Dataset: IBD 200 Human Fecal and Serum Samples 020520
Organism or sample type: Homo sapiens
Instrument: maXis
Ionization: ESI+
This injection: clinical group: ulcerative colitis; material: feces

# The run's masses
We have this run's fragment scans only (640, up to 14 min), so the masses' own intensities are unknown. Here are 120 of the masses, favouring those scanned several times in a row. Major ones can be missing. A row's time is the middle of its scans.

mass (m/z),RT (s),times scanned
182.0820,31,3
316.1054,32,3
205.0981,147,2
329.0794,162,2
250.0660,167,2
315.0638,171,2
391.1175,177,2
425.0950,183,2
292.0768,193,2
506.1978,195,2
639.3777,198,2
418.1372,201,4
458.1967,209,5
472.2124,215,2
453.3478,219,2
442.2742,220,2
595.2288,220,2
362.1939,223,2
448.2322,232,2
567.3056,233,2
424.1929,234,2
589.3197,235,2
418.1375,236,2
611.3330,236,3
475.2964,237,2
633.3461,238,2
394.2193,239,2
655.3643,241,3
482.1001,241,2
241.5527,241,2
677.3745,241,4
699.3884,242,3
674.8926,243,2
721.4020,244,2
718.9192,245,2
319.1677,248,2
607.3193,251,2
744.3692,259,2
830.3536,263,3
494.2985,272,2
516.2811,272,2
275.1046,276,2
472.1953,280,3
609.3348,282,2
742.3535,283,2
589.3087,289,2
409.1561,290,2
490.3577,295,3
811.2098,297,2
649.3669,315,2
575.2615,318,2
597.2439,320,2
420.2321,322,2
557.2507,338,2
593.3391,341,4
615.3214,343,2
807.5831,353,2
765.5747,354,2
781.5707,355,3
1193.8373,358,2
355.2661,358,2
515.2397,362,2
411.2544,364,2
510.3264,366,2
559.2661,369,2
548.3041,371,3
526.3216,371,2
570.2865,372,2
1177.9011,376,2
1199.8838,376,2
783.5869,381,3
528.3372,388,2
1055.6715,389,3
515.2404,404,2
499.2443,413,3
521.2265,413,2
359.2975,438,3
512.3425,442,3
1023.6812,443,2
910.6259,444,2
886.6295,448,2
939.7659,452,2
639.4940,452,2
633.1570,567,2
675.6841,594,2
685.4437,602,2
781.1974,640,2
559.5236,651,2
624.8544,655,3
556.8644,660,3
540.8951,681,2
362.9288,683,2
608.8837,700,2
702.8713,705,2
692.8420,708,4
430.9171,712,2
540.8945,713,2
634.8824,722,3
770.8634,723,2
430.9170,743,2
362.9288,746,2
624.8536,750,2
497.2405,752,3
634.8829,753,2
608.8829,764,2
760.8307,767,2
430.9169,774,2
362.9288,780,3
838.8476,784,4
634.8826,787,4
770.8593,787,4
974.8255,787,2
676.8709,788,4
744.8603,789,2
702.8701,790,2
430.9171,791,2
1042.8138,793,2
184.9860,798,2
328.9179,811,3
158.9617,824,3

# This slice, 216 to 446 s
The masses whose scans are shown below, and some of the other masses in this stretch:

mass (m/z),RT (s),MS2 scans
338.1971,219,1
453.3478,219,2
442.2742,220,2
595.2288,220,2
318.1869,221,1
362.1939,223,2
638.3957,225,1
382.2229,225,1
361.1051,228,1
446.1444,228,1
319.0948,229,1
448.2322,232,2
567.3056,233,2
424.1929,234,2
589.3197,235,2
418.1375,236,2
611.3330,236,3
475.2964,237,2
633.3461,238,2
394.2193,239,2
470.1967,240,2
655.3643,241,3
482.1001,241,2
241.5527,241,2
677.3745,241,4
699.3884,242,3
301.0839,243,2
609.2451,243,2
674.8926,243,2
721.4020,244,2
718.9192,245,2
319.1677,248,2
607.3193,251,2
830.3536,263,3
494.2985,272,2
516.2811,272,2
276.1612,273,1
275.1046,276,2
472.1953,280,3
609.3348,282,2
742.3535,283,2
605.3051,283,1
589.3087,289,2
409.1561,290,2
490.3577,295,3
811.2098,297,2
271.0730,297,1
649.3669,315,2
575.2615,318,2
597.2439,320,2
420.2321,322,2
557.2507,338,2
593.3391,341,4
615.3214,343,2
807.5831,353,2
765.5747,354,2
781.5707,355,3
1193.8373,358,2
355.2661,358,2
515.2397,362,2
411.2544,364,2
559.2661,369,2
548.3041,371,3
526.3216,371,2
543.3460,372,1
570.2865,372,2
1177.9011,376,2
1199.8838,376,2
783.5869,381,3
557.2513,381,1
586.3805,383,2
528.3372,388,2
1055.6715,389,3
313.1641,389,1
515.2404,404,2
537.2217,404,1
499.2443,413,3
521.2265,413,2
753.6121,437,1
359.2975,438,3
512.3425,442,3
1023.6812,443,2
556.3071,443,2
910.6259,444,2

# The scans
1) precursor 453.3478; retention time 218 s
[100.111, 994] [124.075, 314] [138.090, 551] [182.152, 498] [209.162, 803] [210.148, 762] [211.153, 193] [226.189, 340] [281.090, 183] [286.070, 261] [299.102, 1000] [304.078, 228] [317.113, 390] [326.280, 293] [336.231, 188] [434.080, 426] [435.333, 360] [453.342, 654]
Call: Tentative composition C24H45N4O4+.
Chance of each structure for C24H44N4O4 [M+H]+:
  O=C1CCCCC(=O)NCCCCCCNC(=O)CCCCC(=O)NCCCCCCN1, p=40%
  O=C1CCCCCNC(=O)CCCCCNC(=O)CCCCCNC(=O)CCCCCN1, p=4%
  none of these, p=56%

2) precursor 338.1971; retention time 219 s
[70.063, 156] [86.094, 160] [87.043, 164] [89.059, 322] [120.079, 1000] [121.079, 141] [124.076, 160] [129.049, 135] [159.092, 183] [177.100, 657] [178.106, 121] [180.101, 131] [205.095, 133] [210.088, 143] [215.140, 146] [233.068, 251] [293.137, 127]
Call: By mass alone: 120.079 C8H10N+, 89.059 C4H9O2+, 87.043 C4H7O2+. Possible markers: 120.079 (phenylalanine immonium), 89.059 (polyethylene glycol unit).

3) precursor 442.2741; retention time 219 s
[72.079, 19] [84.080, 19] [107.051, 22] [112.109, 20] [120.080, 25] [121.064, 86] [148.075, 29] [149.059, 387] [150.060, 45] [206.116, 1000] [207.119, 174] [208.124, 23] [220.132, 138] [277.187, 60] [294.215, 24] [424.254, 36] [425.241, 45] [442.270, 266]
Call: Likely formula C25H35N3O4 ([M+H]+, ion C25H36N3O4+).
Chance of each structure for C25H35N3O4 [M+H]+:
  O=C(CCc1ccccc1O)NCCCCNCCCNC(=O)CCc1ccccc1O (in silico), p=14%
  none of these, p=86%

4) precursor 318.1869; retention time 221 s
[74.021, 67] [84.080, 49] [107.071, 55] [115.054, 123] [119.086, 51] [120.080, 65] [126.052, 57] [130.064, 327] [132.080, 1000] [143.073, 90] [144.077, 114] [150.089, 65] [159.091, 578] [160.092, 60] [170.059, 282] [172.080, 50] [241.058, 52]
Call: By mass alone: 132.080 C9H10N+, 130.064 C9H8N+, 120.080 C8H10N+. Possible markers: 130.064 (indole methylene).

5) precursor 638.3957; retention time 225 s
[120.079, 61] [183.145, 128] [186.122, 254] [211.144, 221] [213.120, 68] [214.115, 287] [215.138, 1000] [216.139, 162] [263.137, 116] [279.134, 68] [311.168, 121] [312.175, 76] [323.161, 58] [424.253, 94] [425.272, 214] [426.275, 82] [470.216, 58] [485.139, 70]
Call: Likely formula C30H51N7O8 ([M+H]+, ion C30H52N7O8+). Likely class: Polypeptides.

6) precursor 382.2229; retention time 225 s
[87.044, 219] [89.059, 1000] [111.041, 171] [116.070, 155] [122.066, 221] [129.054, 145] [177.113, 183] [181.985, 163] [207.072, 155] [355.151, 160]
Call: By mass alone: 129.054 C6H9O3+, 116.070 C5H10NO2+, 89.059 C4H9O2+, 87.044 C4H7O2+. Possible markers: 89.059 (polyethylene glycol unit).

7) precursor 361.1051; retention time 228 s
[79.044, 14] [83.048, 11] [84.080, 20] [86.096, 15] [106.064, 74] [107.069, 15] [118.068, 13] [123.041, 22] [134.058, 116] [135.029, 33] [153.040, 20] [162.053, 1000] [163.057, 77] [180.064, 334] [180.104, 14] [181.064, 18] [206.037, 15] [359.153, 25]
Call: Likely formula C17H16N2O7 ([M+H]+, ion C17H17N2O7+).

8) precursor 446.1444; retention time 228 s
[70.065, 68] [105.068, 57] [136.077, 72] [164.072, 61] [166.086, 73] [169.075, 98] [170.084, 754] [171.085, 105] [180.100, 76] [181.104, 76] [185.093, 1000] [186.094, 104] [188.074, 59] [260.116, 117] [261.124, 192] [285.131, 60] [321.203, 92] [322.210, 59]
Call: By mass alone: 105.068 C8H9+, 70.065 C4H8N+.

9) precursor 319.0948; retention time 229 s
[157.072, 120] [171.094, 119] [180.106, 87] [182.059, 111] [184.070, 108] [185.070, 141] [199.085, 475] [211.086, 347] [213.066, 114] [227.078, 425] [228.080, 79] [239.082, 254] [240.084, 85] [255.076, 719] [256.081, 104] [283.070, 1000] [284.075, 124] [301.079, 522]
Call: Peaks explained: 301.079 C15H13N2O5+, 283.070 C15H11N2O4+, 199.085 C12H11N2O+. Likely formula C15H14N2O6 ([M+H]+, ion C15H15N2O6+).

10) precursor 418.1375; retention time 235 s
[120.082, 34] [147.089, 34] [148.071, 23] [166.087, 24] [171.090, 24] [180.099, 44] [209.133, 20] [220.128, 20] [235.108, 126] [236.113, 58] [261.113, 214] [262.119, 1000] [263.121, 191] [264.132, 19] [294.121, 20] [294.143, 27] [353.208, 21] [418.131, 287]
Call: Tentative composition C22H20N5O2S+.

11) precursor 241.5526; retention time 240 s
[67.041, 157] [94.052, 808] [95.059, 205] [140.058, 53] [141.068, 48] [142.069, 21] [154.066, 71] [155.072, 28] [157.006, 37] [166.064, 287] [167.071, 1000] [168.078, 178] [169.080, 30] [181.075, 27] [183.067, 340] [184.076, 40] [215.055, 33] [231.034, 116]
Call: No confident match or formula.

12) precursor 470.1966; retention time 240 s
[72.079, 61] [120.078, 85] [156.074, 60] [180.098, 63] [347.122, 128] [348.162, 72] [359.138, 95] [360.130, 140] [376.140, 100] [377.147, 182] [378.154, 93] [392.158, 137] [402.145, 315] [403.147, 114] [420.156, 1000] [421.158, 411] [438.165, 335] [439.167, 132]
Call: Likely metal adduct ion.

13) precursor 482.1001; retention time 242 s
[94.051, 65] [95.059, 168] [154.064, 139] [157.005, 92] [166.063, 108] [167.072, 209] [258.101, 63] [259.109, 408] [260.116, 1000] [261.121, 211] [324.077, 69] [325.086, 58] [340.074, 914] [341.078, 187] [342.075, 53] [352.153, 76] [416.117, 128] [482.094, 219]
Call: The ion is C22H20N5O4S2+.

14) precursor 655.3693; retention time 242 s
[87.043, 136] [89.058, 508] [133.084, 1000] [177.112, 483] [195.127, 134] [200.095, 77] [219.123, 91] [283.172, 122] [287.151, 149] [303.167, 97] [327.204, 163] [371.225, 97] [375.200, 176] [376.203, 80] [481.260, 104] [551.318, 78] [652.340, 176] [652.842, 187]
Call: By mass alone: 89.058 C4H9O2+, 87.043 C4H7O2+. Possible markers: 89.058 (polyethylene glycol unit).

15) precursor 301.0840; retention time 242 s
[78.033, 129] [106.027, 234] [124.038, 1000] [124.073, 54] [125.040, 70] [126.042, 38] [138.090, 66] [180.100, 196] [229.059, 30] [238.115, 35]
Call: By mass alone: 138.090 C8H12NO+, 124.038 C6H6NO2+, 78.033 C5H4N+.

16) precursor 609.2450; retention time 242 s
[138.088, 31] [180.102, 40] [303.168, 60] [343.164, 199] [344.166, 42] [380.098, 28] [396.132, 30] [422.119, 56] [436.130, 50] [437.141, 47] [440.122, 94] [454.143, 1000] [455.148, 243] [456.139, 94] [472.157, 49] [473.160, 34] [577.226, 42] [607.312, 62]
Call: Fragment formulas: 454.143 C25H22F2NO5+, 436.130 C25H20F2NO4+, 422.119 C23H20NO7+. Best formula C33H34F2N2O7 as [M+H]+; not identified further.

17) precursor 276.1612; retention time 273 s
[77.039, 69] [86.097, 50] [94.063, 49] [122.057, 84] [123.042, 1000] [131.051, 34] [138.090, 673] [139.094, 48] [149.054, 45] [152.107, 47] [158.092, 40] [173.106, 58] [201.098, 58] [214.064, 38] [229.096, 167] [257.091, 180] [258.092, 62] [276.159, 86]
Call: Likely formula C16H21NO3 ([M+H]+, ion C16H22NO3+). This scan alone may not settle the call.

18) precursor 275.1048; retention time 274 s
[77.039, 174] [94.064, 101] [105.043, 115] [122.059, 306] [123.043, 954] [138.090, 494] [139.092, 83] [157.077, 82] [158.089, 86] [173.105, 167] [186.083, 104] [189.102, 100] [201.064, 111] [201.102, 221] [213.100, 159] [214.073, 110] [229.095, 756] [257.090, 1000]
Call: Assigned product ions: 257.090 C14H13N2O3+, 123.043 C7H7O2+. Likely formula C14H14N2O4 ([M+H]+, ion C14H15N2O4+).

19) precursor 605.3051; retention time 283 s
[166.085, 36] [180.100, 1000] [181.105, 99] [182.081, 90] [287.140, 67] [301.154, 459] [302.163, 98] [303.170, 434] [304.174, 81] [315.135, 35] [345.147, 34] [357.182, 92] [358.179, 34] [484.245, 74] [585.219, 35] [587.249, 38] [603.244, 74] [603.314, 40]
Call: Peaks explained: 484.245 C31H34NO4+, 357.182 C25H25O2+, 302.163 C20H20N3+, 180.100 C10H14NO2+. Likely formula C33H40N4O7 ([M+H]+, ion C33H41N4O7+). Likely class: Tetrapyrroles and derivatives.

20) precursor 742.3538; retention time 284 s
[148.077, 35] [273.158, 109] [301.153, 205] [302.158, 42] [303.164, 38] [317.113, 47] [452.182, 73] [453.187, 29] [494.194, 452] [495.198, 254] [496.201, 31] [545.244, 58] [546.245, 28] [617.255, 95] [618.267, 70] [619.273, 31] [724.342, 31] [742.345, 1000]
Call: No confident match or formula.

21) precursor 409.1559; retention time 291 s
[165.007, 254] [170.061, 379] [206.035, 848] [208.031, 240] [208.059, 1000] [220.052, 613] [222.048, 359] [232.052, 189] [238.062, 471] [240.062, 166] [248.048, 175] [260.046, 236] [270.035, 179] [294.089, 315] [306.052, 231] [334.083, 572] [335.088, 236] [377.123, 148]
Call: Neutral losses: CH4O to 377.123.

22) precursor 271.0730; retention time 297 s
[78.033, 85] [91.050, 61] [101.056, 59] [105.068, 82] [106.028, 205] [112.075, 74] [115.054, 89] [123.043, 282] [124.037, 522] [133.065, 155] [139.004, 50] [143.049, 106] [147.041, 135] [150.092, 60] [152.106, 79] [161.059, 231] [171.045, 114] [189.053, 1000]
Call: By mass alone: 152.106 C9H14NO+, 123.043 C7H7O2+, 115.054 C9H7+, 105.068 C8H9+, 78.033 C5H4N+.

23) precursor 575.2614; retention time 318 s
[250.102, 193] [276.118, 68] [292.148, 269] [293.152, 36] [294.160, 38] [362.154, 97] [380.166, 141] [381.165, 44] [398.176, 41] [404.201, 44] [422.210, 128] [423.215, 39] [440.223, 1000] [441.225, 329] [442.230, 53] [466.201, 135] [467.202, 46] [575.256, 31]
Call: Fragment formulas: 422.210 C26H29FNO3+, 404.201 C22H30NO6+, 362.154 C19H24NO6+, 292.148 C20H19FN+. [M+H]+ of C33H35FN2O6: para-Hydroxyatorvastatin, CC(C)c1c(C(=O)Nc2ccc(O)cc2)c(-c2ccccc2)c(-c2ccc(F)cc2)n1CCC(O)CC(O)CC(=O)O, or an isomer much like it. Likely class: Pyrroles.
Chance of each structure for C33H35FN2O6 [M+H]+:
  para-Hydroxyatorvastatin, CC(C)c1c(C(=O)Nc2ccc(O)cc2)c(-c2ccccc2)c(-c2ccc(F)cc2)n1CCC(O)CC(O)CC(=O)O, p=49%
  ortho-Hydroxyatorvastatin, CC(C)c1c(C(=O)Nc2ccccc2O)c(-c2ccccc2)c(-c2ccc(F)cc2)n1CCC(O)CC(O)CC(=O)O, p=12%
  none of these, p=39%

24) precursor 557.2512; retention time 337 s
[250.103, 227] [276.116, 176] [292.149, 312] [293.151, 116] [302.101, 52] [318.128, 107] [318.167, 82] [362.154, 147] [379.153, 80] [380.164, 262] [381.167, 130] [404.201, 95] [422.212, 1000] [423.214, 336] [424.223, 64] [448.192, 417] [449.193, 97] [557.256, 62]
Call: Likely formula C33H33FN2O5 ([M+H]+, ion C33H34FN2O5+). Likely class: Pyrroles.
Chance of each structure for C33H33FN2O5 [M+H]+:
  O-Hydroxyatorvastatin lactone, CC(C)c1c(C(=O)Nc2ccccc2O)c(-c2ccccc2)c(-c2ccc(F)cc2)n1CCC1CC(O)CC(=O)O1, p=14%
  P-Hydroxyatorvastatin lactone, CC(C)c1c(C(=O)Nc2ccc(O)cc2)c(-c2ccccc2)c(-c2ccc(F)cc2)n1CCC1CC(O)CC(=O)O1, p=13%
  CC(C)c1c(C(=O)Nc2ccc(O)cc2)c(-c2ccccc2)c(-c2ccc(F)cc2)n1CCC(O)CC=CC(=O)O (in silico), p=6%
  none of these, p=67%

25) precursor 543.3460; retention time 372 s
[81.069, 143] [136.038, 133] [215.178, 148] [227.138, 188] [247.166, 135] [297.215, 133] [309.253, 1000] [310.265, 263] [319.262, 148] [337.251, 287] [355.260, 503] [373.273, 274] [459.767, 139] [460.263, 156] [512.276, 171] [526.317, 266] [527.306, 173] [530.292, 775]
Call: Assigned ions: 355.260 C24H35O2+, 309.253 C23H33+. Tentative composition C31H47N2O6+.

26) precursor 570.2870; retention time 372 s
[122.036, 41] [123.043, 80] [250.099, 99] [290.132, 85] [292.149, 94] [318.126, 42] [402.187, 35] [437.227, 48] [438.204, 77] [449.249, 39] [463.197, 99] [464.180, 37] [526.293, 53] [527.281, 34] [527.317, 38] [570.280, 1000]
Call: Tentative composition C33H41NNaO6+. Another ion of the same compound would help confirm this.

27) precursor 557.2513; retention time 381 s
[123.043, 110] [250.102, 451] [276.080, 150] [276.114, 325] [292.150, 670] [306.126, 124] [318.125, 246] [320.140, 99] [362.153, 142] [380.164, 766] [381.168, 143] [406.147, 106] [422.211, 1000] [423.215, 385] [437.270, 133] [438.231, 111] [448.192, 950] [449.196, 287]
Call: [M+H]+ of C33H33FN2O5; a weak lead is O-Hydroxyatorvastatin lactone, CC(C)c1c(C(=O)Nc2ccccc2O)c(-c2ccccc2)c(-c2ccc(F)cc2)n1CCC1CC(O)CC(=O)O1 or something close to it. Likely class: Pyrroles.
Chance of each structure for C33H33FN2O5 [M+H]+:
  O-Hydroxyatorvastatin lactone, CC(C)c1c(C(=O)Nc2ccccc2O)c(-c2ccccc2)c(-c2ccc(F)cc2)n1CCC1CC(O)CC(=O)O1, p=28%
  P-Hydroxyatorvastatin lactone, CC(C)c1c(C(=O)Nc2ccc(O)cc2)c(-c2ccccc2)c(-c2ccc(F)cc2)n1CCC1CC(O)CC(=O)O1, p=9%
  none of these, p=63%

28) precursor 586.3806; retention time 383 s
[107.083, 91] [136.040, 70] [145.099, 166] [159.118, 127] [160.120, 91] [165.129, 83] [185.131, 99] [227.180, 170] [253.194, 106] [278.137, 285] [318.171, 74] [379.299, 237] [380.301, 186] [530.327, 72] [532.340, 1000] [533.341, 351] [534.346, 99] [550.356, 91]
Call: Neutral losses: 3 H2O to 532.340.

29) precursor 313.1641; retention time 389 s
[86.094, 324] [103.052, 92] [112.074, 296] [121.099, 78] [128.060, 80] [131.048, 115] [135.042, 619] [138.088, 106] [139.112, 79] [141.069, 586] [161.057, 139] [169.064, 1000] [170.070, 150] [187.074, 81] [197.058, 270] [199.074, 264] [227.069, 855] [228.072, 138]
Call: Unassigned.

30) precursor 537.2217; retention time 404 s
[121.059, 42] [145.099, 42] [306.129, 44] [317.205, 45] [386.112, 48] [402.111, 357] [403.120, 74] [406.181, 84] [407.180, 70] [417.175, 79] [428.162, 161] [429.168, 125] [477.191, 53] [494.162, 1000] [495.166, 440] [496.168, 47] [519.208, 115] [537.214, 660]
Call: Ranked ion formulas (unconfirmed): C24H33N4O10+ 0.20.

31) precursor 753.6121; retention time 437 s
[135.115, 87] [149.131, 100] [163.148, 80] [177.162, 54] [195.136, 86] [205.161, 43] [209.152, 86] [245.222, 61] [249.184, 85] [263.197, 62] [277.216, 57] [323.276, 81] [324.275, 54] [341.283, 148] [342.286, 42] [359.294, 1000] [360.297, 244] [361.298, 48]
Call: By mass alone: 149.131 C11H17+, 135.115 C10H15+.

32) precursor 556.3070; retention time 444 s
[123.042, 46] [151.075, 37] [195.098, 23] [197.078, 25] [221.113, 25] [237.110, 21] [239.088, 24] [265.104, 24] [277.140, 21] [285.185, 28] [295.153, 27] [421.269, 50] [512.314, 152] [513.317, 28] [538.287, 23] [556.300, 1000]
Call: Neutral losses: H2O to 538.287. By mass alone: 151.075 C9H11O2+.

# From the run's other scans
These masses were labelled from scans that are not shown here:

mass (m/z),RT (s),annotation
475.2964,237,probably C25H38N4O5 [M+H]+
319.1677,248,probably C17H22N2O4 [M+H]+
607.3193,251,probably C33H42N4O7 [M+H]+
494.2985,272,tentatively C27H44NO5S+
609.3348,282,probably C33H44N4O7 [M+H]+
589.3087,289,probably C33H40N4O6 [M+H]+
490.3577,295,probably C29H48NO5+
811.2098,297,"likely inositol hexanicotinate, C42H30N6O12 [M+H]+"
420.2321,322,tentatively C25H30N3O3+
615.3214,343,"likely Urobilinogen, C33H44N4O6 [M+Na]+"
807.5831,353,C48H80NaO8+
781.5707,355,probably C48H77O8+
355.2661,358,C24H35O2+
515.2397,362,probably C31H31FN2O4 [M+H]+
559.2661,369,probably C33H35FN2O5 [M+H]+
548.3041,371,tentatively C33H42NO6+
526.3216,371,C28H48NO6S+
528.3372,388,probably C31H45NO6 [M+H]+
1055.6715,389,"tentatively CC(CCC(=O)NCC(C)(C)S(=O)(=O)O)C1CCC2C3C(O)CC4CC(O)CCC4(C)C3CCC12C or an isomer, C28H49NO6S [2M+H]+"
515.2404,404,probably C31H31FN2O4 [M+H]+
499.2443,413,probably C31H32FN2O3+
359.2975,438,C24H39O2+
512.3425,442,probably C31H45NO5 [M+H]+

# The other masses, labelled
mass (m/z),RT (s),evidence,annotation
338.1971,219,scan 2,unknown
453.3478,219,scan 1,tentatively C24H45N4O4+
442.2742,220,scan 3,probably C25H35N3O4 [M+H]+
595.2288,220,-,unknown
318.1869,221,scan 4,unknown
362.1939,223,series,"likely a PEG-type polymer or detergent, in a series 44.026 Da apart in neutral mass"
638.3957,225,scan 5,probably C30H51N7O8 [M+H]+
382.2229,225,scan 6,unknown
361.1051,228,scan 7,probably C17H16N2O7 [M+H]+
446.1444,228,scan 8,unknown
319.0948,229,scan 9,probably C15H14N2O6 [M+H]+
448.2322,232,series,"likely a PEG-type polymer or detergent, in a series 44.026 Da apart in neutral mass"
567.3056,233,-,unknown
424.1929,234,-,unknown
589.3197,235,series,"likely a PEG-type polymer or detergent, in a series 44.026 Da apart in neutral mass"
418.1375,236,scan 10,tentatively C22H20N5O2S+
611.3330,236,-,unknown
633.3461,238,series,"likely a PEG-type polymer or detergent, in a series 44.026 Da apart in neutral mass"
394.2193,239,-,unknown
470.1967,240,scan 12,probably a metal adduct ion
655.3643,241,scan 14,unknown
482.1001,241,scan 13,probably C22H20N5O4S2+
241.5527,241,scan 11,unknown
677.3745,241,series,"likely a PEG-type polymer or detergent, in a series 44.026 Da apart in neutral mass"
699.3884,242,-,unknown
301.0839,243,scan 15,unknown
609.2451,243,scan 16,probably C33H34F2N2O7 [M+H]+
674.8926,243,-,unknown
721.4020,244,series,"likely a PEG-type polymer or detergent, in a series 44.026 Da apart in neutral mass"
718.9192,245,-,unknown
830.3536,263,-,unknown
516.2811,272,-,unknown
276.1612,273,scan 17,probably C16H21NO3 [M+H]+
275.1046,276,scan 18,probably C14H14N2O4 [M+H]+
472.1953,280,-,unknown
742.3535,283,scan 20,unknown
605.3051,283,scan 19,probably C33H40N4O7 [M+H]+
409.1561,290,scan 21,unknown
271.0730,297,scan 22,unknown
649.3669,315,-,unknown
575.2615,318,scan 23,"para-Hydroxyatorvastatin or an isomer, C33H35FN2O6 [M+H]+"
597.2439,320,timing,probably [M+Na]+ of the molecule that gives 575.2615 (para-Hydroxyatorvastatin or an isomer)
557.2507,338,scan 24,probably C33H33FN2O5 [M+H]+
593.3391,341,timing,probably [M+H]+ of the molecule that gives 615.3214 (likely Urobilinogen)
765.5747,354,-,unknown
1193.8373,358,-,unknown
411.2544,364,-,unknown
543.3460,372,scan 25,tentatively C31H47N2O6+
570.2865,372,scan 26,tentatively C33H41NNaO6+
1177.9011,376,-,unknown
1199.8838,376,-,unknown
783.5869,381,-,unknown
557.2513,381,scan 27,"tentatively O-Hydroxyatorvastatin lactone or an isomer, C33H33FN2O5 [M+H]+"
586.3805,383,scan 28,unknown
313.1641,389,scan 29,unknown
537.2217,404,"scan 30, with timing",probably [M+Na]+ of the molecule that gives 515.2404 (C31H31FN2O4)
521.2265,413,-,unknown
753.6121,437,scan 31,unknown
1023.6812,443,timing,probably [2M+H]+ of the molecule that gives 512.3425 (C31H45NO5)
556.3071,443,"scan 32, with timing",probably [M+2Na-H]+ of the molecule that gives 512.3425 (C31H45NO5)
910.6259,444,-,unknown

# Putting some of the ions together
- At 318 s, 2 masses probably come from one molecule, para-Hydroxyatorvastatin or an isomer (C33H35FN2O6): 575.2615 [M+H]+ and 597.2439 [M+Na]+.
- At 343 s, 2 masses probably come from one molecule, likely Urobilinogen (C33H44N4O6): 615.3214 [M+Na]+ and 593.3391 [M+H]+.
- At 404 s, 2 masses probably come from one molecule, C31H31FN2O4: 515.2404 [M+H]+ and 537.2217 [M+Na]+.
- At 442 s, 3 masses probably come from one molecule, C31H45NO5: 512.3425 [M+H]+, 556.3071 [M+2Na-H]+ and 1023.6812 [2M+H]+.